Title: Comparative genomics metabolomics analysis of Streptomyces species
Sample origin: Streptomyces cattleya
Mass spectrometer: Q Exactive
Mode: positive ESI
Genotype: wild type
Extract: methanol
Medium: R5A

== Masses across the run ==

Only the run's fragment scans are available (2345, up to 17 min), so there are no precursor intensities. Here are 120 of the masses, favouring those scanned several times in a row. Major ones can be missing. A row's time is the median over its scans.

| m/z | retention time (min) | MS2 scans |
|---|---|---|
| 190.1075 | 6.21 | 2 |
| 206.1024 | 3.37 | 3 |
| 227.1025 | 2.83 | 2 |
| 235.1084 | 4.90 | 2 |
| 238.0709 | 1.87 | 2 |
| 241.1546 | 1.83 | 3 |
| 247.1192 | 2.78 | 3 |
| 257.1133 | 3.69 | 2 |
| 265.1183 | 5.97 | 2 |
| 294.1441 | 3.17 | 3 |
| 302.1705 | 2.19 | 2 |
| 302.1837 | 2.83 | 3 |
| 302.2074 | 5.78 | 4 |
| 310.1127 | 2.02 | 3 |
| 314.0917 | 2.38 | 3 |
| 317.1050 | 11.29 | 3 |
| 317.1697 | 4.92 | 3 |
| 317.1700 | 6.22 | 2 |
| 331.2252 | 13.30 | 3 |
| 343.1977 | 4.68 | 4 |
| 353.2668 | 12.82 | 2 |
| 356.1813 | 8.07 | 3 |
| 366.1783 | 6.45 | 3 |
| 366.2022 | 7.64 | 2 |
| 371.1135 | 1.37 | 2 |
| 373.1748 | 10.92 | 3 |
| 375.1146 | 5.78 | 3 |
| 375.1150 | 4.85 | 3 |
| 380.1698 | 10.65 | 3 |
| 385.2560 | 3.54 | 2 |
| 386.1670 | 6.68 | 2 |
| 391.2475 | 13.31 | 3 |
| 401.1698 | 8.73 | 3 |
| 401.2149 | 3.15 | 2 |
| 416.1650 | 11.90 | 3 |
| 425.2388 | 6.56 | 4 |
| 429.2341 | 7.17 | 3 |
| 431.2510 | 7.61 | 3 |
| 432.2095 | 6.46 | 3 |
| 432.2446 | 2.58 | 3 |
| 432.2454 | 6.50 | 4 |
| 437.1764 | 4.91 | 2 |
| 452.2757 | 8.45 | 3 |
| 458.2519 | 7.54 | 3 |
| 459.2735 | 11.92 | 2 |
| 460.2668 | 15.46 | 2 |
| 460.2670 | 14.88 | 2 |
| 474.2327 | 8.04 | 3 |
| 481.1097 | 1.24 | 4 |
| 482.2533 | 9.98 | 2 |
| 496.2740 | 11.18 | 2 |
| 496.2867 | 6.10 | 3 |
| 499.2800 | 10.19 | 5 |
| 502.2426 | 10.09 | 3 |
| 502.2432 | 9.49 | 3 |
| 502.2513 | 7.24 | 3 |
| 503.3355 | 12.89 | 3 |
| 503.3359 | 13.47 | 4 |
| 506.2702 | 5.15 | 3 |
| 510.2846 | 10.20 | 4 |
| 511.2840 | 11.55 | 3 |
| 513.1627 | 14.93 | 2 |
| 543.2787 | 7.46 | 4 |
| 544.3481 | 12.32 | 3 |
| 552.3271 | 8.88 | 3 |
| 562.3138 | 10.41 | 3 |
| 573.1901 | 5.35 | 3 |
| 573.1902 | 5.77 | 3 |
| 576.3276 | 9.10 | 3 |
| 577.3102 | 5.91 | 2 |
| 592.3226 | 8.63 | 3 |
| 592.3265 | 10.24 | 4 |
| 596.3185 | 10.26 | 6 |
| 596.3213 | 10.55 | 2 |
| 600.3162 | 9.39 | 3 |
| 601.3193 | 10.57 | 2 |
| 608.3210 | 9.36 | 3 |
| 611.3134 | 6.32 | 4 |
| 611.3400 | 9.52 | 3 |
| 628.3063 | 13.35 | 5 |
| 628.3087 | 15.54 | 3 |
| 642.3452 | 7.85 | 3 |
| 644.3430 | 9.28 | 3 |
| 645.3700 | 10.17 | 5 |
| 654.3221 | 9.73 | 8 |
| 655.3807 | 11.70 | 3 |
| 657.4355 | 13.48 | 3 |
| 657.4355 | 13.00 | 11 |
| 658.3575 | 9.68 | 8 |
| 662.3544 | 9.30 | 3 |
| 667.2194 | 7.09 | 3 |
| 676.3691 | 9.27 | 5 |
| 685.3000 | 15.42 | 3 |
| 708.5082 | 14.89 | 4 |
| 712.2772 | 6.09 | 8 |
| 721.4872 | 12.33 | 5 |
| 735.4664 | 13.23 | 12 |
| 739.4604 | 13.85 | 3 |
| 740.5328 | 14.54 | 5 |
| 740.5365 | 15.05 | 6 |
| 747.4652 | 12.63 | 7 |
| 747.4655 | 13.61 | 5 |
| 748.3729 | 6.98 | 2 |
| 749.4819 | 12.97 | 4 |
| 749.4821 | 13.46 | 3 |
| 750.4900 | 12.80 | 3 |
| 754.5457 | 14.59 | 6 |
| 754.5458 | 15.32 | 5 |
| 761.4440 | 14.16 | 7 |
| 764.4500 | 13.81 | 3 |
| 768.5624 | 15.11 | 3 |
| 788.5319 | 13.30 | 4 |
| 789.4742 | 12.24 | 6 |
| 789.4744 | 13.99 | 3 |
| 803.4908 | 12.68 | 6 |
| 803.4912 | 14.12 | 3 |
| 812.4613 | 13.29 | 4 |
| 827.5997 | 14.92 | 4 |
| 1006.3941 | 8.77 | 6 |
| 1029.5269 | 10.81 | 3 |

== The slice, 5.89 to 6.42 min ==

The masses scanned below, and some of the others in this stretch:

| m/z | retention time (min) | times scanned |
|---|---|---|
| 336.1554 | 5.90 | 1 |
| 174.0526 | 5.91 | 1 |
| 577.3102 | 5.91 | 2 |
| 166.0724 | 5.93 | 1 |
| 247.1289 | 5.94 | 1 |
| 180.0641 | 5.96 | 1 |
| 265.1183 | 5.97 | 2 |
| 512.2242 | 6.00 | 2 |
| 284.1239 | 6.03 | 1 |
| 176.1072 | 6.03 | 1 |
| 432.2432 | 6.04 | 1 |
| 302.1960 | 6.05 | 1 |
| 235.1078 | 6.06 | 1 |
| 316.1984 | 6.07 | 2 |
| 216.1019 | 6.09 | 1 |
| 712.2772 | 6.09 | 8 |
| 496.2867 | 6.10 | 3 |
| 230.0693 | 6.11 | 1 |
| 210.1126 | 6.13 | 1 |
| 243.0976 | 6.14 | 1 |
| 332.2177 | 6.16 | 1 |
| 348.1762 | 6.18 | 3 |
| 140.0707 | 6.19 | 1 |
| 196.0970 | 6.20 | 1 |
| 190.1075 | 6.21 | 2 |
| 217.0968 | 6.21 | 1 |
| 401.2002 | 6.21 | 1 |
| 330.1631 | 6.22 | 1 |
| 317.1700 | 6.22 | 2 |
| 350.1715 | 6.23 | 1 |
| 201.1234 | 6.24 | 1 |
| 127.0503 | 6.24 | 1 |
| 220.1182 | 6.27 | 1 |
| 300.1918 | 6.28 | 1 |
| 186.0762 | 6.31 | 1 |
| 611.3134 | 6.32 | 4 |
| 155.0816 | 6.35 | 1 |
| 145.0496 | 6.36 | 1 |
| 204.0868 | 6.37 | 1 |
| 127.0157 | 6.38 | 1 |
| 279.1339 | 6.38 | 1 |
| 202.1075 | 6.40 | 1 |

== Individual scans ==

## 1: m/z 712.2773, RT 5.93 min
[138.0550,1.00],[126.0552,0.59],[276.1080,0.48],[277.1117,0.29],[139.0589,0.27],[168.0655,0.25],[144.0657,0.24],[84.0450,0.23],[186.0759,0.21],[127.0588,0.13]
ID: Small ions: 168.0655 C8H10NO3+, 144.0657 C6H10NO3+, 138.0550 C7H8NO2+, 126.0552 C6H8NO2+, 84.0450 C4H6NO+. Commonly read as 84.0450 (glutamate or glutamine fragment), though other structures fit.

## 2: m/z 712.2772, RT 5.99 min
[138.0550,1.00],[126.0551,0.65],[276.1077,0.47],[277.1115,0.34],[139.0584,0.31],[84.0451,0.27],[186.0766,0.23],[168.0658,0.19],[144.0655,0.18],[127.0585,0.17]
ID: Small ions: 168.0658 C8H10NO3+, 144.0655 C6H10NO3+, 138.0550 C7H8NO2+, 126.0551 C6H8NO2+.

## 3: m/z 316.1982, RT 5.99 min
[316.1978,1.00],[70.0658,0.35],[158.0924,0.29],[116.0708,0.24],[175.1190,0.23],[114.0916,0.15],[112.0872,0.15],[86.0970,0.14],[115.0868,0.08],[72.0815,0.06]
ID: Likely formula C13H25N5O4 ([M+H]+, ion C13H26N5O4+). (p = 0.97). Likely class: Carboxylic acids and derivatives.
Fragment ions: 316.1978: precursor; 175.1190: C6H15N4O2+; 158.0924: C6H12N3O2+; 116.0708: C5H10NO2+; 115.0868: C5H11N2O+; 114.0916: C6H12NO+; 112.0872: C5H10N3+; 86.0970: C5H12N+; 72.0815: C4H10N+; 70.0658: C4H8N+

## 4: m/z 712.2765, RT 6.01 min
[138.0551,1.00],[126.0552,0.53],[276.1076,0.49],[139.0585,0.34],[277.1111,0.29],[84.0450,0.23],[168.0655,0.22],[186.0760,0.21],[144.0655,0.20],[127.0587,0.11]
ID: Small ions: 168.0655 C8H10NO3+, 144.0655 C6H10NO3+, 138.0551 C7H8NO2+, 126.0552 C6H8NO2+, 84.0450 C4H6NO+. Commonly read as 84.0450 (glutamate or glutamine fragment), though other structures fit.

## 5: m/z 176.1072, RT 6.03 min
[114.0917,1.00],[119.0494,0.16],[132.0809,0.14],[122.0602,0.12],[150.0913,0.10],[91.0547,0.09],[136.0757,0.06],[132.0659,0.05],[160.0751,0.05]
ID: Best ion formula, uncertain: C11H14NO+.

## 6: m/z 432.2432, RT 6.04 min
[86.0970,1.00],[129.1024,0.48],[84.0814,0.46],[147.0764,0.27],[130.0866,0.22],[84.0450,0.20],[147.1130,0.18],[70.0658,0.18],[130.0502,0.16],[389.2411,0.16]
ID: Small ions: 147.1130 C6H15N2O2+, 147.0764 C5H11N2O3+, 130.0866 C6H12NO2+, 130.0502 C5H8NO3+, 129.1024 C6H13N2O+, 86.0970 C5H12N+, 84.0814 C5H10N+, 84.0450 C4H6NO+. Commonly read as 86.0970 (leucine or isoleucine immonium), 84.0814 (lysine or pipecolate immonium), 84.0450 (glutamate or glutamine fragment), though other structures fit.

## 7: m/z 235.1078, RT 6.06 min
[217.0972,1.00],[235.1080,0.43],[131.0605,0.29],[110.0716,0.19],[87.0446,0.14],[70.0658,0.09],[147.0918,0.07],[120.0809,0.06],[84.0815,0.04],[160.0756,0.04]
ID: Likely formula C12H14N2O3 ([M+H]+, ion C12H15N2O3+). (p = 0.76).
Fragment ions: 235.1080: precursor; 217.0972: C12H13N2O2+ (H2O lost); 160.0756: C10H10NO+ (C2H5NO2 lost); 147.0918: C9H11N2+ (C3H4O3 lost); 131.0605: C8H7N2+; 120.0809: C8H10N+; 87.0446: C4H7O2+; 84.0815: C5H10N+; 70.0658: C4H8N+

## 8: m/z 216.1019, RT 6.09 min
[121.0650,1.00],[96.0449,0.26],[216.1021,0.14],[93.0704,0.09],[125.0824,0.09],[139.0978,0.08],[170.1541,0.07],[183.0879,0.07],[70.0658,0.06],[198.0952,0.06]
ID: Likely formula C13H13NO2 ([M+H]+, ion C13H14NO2+). (p = 0.74).
Fragment ions: 216.1021: precursor; 121.0650: C8H9O+ (C5H5NO lost); 96.0449: C5H6NO+; 93.0704: C7H9+; 70.0658: C4H8N+
Possible structures for C13H14NO2 [M]+ (probability): Oc1ccc(CC[n+]2cccc(O)c2)cc1 (in silico), p=0.19; something else, p=0.81

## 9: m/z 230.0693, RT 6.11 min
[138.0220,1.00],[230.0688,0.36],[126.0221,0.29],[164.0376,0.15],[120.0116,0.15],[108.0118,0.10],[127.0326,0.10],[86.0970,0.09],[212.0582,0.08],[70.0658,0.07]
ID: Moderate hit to TES, O=S(=O)(O)CCNC(CO)(CO)CO; C6H15NO6S as [M+H]+. The formula is firmer than the structure. Class: Organic acids and derivatives / Organic sulfonic acids and derivatives.
Fragment ions: 230.0688: precursor; 212.0582: C6H14NO5S+ (H2O lost); 164.0376: C5H10NO3S+; 138.0220: C3H8NO3S+ (C3H8O3 lost); 126.0221: C2H8NO3S+; 120.0116: C3H6NO2S+; 108.0118: C2H6NO2S+

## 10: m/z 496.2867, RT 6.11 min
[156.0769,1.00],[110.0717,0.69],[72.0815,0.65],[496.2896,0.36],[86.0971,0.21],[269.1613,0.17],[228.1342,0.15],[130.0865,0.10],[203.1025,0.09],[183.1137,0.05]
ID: Small ions: 156.0769 C6H10N3O2+, 130.0865 C6H12NO2+, 110.0717 C5H8N3+, 86.0971 C5H12N+. Commonly read as 110.0717 (histidine immonium), 86.0971 (leucine or isoleucine immonium), though other structures fit.

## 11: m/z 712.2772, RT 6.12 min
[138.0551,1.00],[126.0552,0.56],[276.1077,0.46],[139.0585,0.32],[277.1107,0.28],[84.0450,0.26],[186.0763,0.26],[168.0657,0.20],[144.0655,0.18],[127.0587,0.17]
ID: Small ions: 168.0657 C8H10NO3+, 144.0655 C6H10NO3+, 138.0551 C7H8NO2+, 126.0552 C6H8NO2+, 84.0450 C4H6NO+. Commonly read as 84.0450 (glutamate or glutamine fragment), though other structures fit.

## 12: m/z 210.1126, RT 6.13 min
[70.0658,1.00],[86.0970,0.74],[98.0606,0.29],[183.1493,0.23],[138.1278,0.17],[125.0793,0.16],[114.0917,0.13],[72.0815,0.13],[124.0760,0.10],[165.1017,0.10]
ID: Likely formula C11H15NO3 ([M+H]+, ion C11H16NO3+). (p = 0.71).
Fragment ions: 138.1278: C9H16N+ (C2O3 lost); 124.0760: C7H10NO+ (C4H6O2 lost); 114.0917: C6H12NO+ (C5H4O2 lost); 98.0606: C5H8NO+; 86.0970: C5H12N+; 72.0815: C4H10N+; 70.0658: C4H8N+

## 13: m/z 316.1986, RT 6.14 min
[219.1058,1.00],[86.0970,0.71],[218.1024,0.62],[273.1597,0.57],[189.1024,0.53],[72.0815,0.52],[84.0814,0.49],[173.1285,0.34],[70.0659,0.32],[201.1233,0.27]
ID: Likely formula C13H25N5O4 ([M+H]+, ion C13H26N5O4+). (p = 0.90). Likely class: Carboxylic acids and derivatives. A better scan would help confirm this.
Fragment ions: 201.1233: C9H17N2O3+; 189.1024: C11H13N2O+; 173.1285: C8H17N2O2+; 86.0970: C5H12N+; 84.0814: C5H10N+; 72.0815: C4H10N+; 70.0659: C4H8N+

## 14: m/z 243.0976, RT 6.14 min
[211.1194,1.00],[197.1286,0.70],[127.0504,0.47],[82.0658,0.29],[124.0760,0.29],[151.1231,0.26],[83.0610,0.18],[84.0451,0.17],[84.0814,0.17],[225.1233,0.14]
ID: Best ion formula, uncertain: C10H15N2O5+. Another ion of the same compound would help confirm this. (p = 0.86).
Fragment ions: 127.0504: C5H7N2O2+; 124.0760: C7H10NO+; 84.0814: C5H10N+; 84.0451: C4H6NO+; 83.0610: C4H7N2+; 82.0658: C5H8N+

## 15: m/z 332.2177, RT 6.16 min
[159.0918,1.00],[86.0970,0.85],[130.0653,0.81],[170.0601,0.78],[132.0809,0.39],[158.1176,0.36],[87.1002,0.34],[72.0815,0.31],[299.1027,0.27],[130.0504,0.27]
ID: Likely formula C15H29N3O5 ([M+H]+, ion C15H30N3O5+). (p = 0.94).
Fragment ions: 170.0601: C11H8NO+; 159.0918: C10H11N2+; 158.1176: C8H16NO2+; 132.0809: C9H10N+; 130.0653: C9H8N+; 130.0504: C5H8NO3+; 86.0970: C5H12N+; 72.0815: C4H10N+

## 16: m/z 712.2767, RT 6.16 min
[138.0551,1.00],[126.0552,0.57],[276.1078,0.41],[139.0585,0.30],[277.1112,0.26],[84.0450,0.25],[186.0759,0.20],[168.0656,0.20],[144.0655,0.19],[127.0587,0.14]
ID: Small ions: 168.0656 C8H10NO3+, 144.0655 C6H10NO3+, 138.0551 C7H8NO2+, 126.0552 C6H8NO2+.

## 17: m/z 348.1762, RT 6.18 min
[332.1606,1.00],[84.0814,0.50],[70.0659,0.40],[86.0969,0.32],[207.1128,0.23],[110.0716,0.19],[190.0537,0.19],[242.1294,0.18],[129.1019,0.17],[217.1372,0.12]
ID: Best ion formula, uncertain: C14H26N3O7+. A better scan would help confirm this. (p = 0.76).
Fragment ions: 207.1128: C11H15N2O2+; 129.1019: C6H13N2O+; 110.0716: C5H8N3+; 86.0969: C5H12N+; 84.0814: C5H10N+; 70.0659: C4H8N+

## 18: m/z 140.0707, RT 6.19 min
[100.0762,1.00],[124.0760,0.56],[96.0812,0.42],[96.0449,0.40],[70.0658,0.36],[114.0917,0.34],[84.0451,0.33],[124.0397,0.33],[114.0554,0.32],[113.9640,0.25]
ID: Ion formula C7H10NO2+; adduct and structure open. (p = 0.99).
Fragment ions: 124.0397: C6H6NO2+ (CH4 lost); 114.0554: C5H8NO2+ (C2H2 lost); 96.0812: C6H10N+ (CO2 lost); 96.0449: C5H6NO+ (C2H4O lost); 84.0451: C4H6NO+ (C3H4O lost); 70.0658: C4H8N+ (C3H2O2 lost)

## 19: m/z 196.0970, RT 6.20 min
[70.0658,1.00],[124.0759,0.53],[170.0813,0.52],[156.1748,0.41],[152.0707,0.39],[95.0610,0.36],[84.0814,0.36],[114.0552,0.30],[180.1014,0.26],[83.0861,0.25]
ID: Ion formula C10H14NO3+; adduct and structure open. (p = 0.99).
Fragment ions: 170.0813: C8H12NO3+ (C2H2 lost); 152.0707: C8H10NO2+ (C2H4O lost); 124.0759: C7H10NO+ (C3H4O2 lost); 114.0552: C5H8NO2+ (C5H6O lost); 84.0814: C5H10N+; 83.0861: C6H11+; 70.0658: C4H8N+

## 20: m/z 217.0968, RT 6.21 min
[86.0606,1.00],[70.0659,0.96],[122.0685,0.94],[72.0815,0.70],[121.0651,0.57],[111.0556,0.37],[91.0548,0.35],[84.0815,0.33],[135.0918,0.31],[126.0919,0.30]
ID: Small ions: 135.0918 C8H11N2+, 126.0919 C7H12NO+, 121.0651 C8H9O+, 111.0556 C5H7N2O+, 91.0548 C7H7+, 86.0606 C4H8NO+. Commonly read as 91.0548 (benzyl or tropylium), though other structures fit.

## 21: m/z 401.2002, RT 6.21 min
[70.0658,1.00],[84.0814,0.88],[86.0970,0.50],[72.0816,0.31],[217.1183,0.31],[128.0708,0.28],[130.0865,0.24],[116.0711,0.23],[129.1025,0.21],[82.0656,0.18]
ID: Small ions: 130.0865 C6H12NO2+, 129.1025 C6H13N2O+, 128.0708 C6H10NO2+, 116.0711 C5H10NO2+, 86.0970 C5H12N+, 84.0814 C5H10N+, 82.0656 C5H8N+. Commonly read as 86.0970 (leucine or isoleucine immonium), 84.0814 (lysine or pipecolate immonium), though other structures fit.

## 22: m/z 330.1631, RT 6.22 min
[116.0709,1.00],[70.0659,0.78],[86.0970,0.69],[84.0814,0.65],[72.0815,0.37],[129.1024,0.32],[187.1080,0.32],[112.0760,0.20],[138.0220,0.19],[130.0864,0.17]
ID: Small ions: 130.0864 C6H12NO2+, 129.1024 C6H13N2O+, 116.0709 C5H10NO2+, 112.0760 C6H10NO+, 86.0970 C5H12N+, 84.0814 C5H10N+. Commonly read as 86.0970 (leucine or isoleucine immonium), 84.0814 (lysine or pipecolate immonium), though other structures fit.

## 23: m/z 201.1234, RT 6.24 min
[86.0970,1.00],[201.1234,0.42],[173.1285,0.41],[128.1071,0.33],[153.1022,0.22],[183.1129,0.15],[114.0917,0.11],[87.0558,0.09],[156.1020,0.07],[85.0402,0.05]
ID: Ion formula C9H17N2O3+; adduct and structure open. (p = 1.00). Likely class: Carboxylic acids and derivatives.
Fragment ions: 201.1234: precursor; 183.1129: C9H15N2O2+ (H2O lost); 173.1285: C8H17N2O2+ (CO lost); 156.1020: C8H14NO2+ (CH3NO lost); 153.1022: C8H13N2O+ (CH4O2 lost); 128.1071: C7H14NO+ (C2H3NO2 lost); 114.0917: C6H12NO+ (C3H5NO2 lost); 87.0558: C3H7N2O+; 86.0970: C5H12N+; 85.0402: C3H5N2O+

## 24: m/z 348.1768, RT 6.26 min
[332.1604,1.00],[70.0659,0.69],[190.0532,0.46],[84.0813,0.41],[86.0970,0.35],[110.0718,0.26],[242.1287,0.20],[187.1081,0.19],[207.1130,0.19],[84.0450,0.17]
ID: Best ion formula, uncertain: C14H26N3O7+. A better scan would help confirm this. (p = 0.76).
Fragment ions: 207.1130: C11H15N2O2+; 187.1081: C8H15N2O3+; 110.0718: C5H8N3+; 86.0970: C5H12N+; 84.0813: C5H10N+; 84.0450: C4H6NO+; 70.0659: C4H8N+

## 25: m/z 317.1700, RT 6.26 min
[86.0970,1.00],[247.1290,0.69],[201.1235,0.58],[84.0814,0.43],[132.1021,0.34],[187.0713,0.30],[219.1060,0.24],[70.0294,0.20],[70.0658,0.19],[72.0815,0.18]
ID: Small ions: 132.1021 C6H14NO2+, 86.0970 C5H12N+, 84.0814 C5H10N+. Commonly read as 86.0970 (leucine or isoleucine immonium), 84.0814 (lysine or pipecolate immonium), though other structures fit. Ranked ion formulas (unconfirmed): C14H25N2O6+, score 0.21.

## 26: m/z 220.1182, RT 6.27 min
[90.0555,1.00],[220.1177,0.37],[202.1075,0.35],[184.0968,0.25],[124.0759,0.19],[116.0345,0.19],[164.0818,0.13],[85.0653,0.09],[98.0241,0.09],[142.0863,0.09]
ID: [M+H]+ of pantothenic acid (C9H17NO5); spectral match. OC(C(=O)NCCC(=O)O)C(C)(C)CO. Belongs to Organic oxygen compounds > Organooxygen compounds.
Fragment ions: 220.1177: precursor; 202.1075: C9H16NO4+ (H2O lost); 184.0968: C9H14NO3+ (2 H2O lost); 142.0863: C7H12NO2+ (C2H6O3 lost); 124.0759: C7H10NO+; 116.0345: C4H6NO3+; 98.0241: C4H4NO2+; 90.0555: C3H8NO2+; 85.0653: C5H9O+

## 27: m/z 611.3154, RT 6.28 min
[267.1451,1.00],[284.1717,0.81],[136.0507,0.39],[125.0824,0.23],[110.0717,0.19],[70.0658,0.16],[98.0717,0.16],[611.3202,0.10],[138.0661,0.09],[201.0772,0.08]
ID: Small ions: 138.0661 C6H8N3O+, 125.0824 C5H9N4+, 110.0717 C5H8N3+, 98.0717 C4H8N3+. Commonly read as 110.0717 (histidine immonium), though other structures fit.

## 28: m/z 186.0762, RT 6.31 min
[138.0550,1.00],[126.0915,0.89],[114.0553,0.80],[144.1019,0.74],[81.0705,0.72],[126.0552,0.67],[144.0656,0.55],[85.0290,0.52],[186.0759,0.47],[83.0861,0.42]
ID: Ion formula C8H12NO4+; adduct and structure open. (p = 1.00).
Fragment ions: 186.0759: precursor; 144.0656: C6H10NO3+ (C2H2O lost); 138.0550: C7H8NO2+ (CH4O2 lost); 126.0552: C6H8NO2+ (C2H4O2 lost); 114.0553: C5H8NO2+ (C3H4O2 lost); 85.0290: C4H5O2+; 83.0861: C6H11+; 81.0705: C6H9+

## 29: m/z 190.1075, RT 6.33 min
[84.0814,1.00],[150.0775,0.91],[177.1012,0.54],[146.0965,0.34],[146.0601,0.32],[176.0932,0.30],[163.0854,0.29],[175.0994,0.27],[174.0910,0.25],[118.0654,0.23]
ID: Ion formula C8H16NO4+; adduct and structure open. A better scan would help confirm this.

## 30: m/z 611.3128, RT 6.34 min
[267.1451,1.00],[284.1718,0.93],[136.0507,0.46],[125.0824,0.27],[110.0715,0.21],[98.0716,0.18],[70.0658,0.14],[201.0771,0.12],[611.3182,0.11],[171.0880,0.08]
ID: Small ions: 171.0880 C6H11N4O2+, 125.0824 C5H9N4+, 110.0715 C5H8N3+, 98.0716 C4H8N3+. Commonly read as 110.0715 (histidine immonium), though other structures fit.

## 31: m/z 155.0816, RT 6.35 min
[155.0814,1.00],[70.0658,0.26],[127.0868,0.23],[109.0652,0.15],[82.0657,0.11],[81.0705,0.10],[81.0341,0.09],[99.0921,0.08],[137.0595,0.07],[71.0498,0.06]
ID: Tentatively Cyclo-prolylglycine, O=C1NCC(=O)N2CCCC12 or a related isomer (C7H10N2O2, [M+H]+). (p = 0.61).
Fragment ions: 155.0814: precursor; 127.0868: C6H11N2O+ (CO lost); 99.0921: C5H11N2+ (C2O2 lost); 82.0657: C5H8N+ (C2H3NO2 lost); 81.0705: C6H9+ (CH2N2O2 lost); 81.0341: C5H5O+ (C2H6N2O lost); 71.0498: C4H7O+ (C3H4N2O lost); 70.0658: C4H8N+ (C3H3NO2 lost)

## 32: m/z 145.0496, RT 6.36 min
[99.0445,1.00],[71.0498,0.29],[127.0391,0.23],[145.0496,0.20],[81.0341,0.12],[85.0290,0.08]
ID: Ion formula C6H9O4+; adduct and structure open. (p = 1.00).
Fragment ions: 145.0496: precursor; 127.0391: C6H7O3+ (H2O lost); 99.0445: C5H7O2+ (CH2O2 lost); 85.0290: C4H5O2+ (C2H4O2 lost); 81.0341: C5H5O+ (CH2O2 + H2O lost); 71.0498: C4H7O+ (C2H2O3 lost)

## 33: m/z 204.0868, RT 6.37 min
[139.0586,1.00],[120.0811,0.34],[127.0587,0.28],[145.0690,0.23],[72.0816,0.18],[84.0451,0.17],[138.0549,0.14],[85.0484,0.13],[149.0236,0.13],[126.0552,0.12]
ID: Ion formula C8H14NO5+; adduct and structure open.

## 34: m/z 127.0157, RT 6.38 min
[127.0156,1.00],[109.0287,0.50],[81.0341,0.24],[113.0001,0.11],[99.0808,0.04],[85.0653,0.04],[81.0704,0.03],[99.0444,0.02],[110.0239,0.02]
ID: Ion formula C2H8O4P+; adduct and structure open.

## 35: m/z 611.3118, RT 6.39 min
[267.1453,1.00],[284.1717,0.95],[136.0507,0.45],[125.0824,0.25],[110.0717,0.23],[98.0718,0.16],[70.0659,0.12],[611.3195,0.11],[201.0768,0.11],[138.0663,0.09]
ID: Small ions: 138.0663 C6H8N3O+, 125.0824 C5H9N4+, 110.0717 C5H8N3+, 98.0718 C4H8N3+. Commonly read as 110.0717 (histidine immonium), though other structures fit.

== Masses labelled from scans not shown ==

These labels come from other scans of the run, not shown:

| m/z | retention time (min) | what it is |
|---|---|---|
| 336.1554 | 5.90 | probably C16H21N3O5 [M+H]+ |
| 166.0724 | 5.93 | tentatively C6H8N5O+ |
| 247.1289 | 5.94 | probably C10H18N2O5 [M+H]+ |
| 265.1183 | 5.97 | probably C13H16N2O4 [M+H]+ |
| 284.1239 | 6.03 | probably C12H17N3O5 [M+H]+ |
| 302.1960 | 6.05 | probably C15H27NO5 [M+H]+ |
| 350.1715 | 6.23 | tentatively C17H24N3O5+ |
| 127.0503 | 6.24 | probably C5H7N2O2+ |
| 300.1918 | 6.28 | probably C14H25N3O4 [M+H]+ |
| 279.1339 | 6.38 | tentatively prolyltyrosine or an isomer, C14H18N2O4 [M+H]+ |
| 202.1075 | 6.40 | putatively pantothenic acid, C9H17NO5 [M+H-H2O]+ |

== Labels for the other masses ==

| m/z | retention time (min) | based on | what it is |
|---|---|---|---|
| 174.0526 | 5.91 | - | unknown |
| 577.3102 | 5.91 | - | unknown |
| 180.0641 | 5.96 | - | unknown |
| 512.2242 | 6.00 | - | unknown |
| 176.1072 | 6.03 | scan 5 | tentatively C11H14NO+ |
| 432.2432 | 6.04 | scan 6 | unknown |
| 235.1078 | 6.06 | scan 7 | probably C12H14N2O3 [M+H]+ |
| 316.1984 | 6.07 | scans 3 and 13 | probably C13H25N5O4 [M+H]+ |
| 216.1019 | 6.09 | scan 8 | probably C13H13NO2 [M+H]+ |
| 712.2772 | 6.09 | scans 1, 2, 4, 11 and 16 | unknown |
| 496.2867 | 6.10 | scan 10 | unknown |
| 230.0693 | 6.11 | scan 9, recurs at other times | tentatively TES or an isomer, C6H15NO6S [M+H]+, usually a lab contaminant (perhaps background, or a peak's tail) |
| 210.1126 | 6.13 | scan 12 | probably C11H15NO3 [M+H]+ |
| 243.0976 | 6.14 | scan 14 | tentatively C10H15N2O5+ |
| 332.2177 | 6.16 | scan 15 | probably C15H29N3O5 [M+H]+ |
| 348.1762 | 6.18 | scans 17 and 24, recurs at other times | tentatively C14H26N3O7+ (perhaps background, or a peak's tail) |
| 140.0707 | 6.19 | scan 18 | C7H10NO2+ |
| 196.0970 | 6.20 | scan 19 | C10H14NO3+ |
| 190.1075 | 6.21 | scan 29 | probably C8H16NO4+ |
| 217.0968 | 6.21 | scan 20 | unknown |
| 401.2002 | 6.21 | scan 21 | unknown |
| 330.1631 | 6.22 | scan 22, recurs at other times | unknown (perhaps background, or a peak's tail) |
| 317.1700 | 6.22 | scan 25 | unknown |
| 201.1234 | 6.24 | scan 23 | C9H17N2O3+ |
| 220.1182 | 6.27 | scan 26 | putatively pantothenic acid, C9H17NO5 [M+H]+ |
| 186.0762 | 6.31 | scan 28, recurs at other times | C8H12NO4+ (perhaps background, or a peak's tail) |
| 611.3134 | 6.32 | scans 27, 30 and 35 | unknown |
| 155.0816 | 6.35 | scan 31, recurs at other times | tentatively Cyclo-prolylglycine or an isomer, C7H10N2O2 [M+H]+ (perhaps background, or a peak's tail) |
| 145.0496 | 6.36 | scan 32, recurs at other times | C6H9O4+ (perhaps background, or a peak's tail) |
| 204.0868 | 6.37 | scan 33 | probably C8H14NO5+ |
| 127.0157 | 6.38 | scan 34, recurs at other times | probably C2H8O4P+ (perhaps background, or a peak's tail) |